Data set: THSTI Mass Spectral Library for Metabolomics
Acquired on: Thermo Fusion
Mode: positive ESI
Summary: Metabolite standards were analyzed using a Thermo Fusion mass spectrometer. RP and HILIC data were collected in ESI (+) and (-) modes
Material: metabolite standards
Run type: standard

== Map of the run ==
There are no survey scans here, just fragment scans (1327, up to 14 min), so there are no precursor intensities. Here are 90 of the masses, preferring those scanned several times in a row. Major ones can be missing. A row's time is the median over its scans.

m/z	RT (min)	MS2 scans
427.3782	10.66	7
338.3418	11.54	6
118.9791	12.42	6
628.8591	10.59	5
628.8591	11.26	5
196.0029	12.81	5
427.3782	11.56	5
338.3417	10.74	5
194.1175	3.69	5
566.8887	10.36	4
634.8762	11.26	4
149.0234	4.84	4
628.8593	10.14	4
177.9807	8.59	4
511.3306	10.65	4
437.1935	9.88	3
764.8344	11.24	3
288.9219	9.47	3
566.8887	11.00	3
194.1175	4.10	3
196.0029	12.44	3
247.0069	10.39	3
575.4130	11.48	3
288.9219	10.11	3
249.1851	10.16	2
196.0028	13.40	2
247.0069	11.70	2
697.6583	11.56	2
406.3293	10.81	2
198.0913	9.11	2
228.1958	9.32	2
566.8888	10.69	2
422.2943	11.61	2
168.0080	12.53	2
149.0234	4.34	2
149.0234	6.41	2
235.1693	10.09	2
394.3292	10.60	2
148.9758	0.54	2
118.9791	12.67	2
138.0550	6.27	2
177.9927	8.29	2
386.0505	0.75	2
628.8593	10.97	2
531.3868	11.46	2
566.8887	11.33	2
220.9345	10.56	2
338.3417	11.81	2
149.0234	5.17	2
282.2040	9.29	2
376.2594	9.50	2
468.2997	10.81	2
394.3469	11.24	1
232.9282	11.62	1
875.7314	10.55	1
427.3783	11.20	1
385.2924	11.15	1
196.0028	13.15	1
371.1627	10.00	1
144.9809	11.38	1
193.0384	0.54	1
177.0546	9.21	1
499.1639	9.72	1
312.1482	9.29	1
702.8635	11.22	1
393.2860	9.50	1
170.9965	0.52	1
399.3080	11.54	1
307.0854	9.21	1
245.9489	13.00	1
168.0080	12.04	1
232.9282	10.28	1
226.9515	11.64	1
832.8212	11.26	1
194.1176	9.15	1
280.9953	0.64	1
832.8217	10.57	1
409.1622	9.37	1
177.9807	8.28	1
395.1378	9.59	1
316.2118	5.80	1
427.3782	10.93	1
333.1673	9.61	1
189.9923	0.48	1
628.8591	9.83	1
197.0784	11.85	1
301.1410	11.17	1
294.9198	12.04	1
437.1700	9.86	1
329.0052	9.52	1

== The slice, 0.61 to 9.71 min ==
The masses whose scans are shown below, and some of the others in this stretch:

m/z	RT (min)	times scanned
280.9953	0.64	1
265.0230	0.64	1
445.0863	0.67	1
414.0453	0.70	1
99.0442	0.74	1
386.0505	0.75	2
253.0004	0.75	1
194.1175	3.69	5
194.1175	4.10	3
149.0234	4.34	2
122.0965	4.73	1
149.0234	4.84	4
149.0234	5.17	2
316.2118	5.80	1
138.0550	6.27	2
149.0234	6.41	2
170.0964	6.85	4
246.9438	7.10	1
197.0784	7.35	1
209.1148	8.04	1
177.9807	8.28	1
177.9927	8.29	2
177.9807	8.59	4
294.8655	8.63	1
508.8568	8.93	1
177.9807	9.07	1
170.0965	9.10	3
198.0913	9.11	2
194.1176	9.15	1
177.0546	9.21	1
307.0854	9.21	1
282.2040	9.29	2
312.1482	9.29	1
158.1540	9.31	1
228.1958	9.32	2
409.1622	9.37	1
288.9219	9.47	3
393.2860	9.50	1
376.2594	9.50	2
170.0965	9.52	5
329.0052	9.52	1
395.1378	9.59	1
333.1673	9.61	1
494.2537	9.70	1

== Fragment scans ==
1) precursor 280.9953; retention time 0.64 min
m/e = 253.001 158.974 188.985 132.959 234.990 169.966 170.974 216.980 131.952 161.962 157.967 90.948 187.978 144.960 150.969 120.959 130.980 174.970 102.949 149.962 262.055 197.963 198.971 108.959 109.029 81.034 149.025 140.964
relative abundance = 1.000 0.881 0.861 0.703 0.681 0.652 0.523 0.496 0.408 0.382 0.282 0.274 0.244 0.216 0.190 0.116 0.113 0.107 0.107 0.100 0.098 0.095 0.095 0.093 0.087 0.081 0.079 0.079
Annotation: Reads as inorganic or metal-containing ion. Confidence 0.65.

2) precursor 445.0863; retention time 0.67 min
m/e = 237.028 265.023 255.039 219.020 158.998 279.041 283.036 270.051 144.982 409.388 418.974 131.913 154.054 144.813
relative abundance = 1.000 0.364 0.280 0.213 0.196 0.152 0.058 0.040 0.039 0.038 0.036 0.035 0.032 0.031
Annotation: Precursor loses C6H12O6 to 265.023. No confident formula. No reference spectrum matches.

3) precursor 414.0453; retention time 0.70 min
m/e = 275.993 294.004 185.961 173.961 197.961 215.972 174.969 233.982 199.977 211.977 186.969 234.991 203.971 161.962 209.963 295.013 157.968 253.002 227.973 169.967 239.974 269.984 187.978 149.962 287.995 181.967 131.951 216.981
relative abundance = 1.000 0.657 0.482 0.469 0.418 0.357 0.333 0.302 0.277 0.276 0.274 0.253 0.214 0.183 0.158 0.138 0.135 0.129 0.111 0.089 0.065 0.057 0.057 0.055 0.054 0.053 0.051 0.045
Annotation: Reads as inorganic or metal-containing ion. Confidence 0.80.

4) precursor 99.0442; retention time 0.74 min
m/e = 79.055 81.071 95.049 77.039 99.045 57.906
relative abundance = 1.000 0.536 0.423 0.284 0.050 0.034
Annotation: Best ion formula, uncertain: C5H7O2+. Some main peaks are unassigned, so the spectrum may be mixed.

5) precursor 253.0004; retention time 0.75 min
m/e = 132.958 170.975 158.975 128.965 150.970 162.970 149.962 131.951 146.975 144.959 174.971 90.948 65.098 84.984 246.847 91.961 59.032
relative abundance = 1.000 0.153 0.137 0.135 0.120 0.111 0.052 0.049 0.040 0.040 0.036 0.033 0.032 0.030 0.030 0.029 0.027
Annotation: Reads as inorganic or metal-containing ion. Confidence 0.80.

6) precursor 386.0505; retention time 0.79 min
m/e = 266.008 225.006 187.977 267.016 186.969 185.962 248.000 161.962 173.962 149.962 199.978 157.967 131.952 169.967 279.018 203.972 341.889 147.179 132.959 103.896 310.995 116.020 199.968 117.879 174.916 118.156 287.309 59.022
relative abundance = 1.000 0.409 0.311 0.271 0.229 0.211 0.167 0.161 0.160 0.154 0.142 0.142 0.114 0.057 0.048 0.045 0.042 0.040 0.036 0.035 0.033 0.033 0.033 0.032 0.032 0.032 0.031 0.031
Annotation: Reads as inorganic or metal-containing ion. Confidence 0.80.

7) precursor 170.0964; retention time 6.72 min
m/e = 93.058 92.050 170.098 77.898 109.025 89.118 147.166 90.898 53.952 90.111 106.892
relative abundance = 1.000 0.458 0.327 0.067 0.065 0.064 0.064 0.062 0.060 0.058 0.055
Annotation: Precursor loses C6H6 to 92.050. Composition C12H12N+; not identified further. Confidence 0.98. Class: Benzene and substituted derivatives. A better scan would help confirm this.

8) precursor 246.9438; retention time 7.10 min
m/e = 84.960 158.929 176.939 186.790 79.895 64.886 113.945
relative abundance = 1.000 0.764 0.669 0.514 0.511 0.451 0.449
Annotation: Reads as inorganic or metal-containing ion. Confidence 0.65.

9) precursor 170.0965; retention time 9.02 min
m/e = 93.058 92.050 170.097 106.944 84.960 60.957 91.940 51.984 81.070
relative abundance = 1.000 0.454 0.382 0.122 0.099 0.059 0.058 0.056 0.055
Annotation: Composition C12H12N+; not identified further. May be an in-source fragment. Confidence 1.00.

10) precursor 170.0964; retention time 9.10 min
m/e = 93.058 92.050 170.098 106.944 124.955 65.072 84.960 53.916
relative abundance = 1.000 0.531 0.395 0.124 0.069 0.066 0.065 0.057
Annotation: Composition C12H12N+; not identified further. Confidence 1.00. Class: Benzene and substituted derivatives. May be an in-source fragment.

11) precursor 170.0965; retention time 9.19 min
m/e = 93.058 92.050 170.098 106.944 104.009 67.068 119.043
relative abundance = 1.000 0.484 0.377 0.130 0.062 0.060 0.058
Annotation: Composition C12H12N+; not identified further. May be an in-source fragment. Confidence 1.00.

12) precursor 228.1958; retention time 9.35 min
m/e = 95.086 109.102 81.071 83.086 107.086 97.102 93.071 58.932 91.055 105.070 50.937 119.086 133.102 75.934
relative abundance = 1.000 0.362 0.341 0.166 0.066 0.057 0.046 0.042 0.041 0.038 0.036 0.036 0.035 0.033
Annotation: Composition C13H26NO2+; not identified further. Confidence 1.00.

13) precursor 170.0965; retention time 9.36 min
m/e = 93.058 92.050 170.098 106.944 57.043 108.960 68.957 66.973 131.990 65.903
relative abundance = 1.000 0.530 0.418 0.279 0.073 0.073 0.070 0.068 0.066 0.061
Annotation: Composition C12H12N+; not identified further. Confidence 1.00.

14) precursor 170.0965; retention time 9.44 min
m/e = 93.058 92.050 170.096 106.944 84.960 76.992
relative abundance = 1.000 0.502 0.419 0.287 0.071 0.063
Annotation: Composition C12H12N+; not identified further. Confidence 1.00. Class: Benzene and substituted derivatives.

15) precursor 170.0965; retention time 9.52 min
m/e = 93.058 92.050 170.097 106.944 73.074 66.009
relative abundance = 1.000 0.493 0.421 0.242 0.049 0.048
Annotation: Composition C12H12N+; not identified further. Confidence 1.00.

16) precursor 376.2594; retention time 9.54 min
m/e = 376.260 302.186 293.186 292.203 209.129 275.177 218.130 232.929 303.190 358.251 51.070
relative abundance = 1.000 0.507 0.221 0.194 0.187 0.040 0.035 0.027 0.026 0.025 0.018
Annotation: Composition C21H34N3O3+; not identified further. Confidence 0.93.

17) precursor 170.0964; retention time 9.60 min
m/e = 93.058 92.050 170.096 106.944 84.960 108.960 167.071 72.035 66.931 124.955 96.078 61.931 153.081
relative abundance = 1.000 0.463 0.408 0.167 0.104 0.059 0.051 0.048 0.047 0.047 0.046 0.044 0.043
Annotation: Composition C12H12N+; not identified further. Confidence 1.00.

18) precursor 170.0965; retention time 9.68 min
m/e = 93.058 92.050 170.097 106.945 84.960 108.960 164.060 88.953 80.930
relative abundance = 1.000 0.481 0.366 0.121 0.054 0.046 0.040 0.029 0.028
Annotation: Composition C12H12N+; not identified further. Confidence 1.00.

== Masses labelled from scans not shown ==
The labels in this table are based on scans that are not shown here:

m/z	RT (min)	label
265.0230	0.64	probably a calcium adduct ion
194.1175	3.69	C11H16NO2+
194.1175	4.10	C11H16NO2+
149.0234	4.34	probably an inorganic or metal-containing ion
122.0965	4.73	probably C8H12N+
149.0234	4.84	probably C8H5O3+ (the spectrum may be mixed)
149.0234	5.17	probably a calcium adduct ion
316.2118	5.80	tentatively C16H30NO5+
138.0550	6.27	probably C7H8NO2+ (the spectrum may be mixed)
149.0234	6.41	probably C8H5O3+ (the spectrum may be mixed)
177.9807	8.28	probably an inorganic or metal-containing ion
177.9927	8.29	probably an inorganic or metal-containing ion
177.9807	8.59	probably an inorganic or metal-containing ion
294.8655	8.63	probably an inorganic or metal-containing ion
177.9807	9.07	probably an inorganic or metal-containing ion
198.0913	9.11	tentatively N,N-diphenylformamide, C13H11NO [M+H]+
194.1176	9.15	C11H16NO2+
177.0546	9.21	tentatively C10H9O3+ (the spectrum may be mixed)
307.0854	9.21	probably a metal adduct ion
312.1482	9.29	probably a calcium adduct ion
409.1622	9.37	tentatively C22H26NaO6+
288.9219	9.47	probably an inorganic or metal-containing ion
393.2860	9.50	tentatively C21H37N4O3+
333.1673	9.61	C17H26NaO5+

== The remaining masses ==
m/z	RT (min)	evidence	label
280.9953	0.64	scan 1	probably an inorganic or metal-containing ion
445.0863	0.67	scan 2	unassigned
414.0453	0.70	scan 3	probably an inorganic or metal-containing ion
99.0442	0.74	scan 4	tentatively C5H7O2+ (the spectrum may be mixed)
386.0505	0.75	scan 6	probably an inorganic or metal-containing ion
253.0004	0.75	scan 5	probably an inorganic or metal-containing ion
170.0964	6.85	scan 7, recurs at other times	probably C12H12N+ (perhaps background, or a peak's tail)
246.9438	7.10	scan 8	probably an inorganic or metal-containing ion
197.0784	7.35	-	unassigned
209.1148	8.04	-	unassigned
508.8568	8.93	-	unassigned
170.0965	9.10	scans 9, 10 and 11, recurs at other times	C12H12N+ (perhaps background, or a peak's tail)
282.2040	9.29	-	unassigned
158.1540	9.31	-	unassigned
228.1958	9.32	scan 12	C13H26NO2+
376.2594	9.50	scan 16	C21H34N3O3+
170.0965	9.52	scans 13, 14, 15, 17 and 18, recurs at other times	C12H12N+ (perhaps background, or a peak's tail)
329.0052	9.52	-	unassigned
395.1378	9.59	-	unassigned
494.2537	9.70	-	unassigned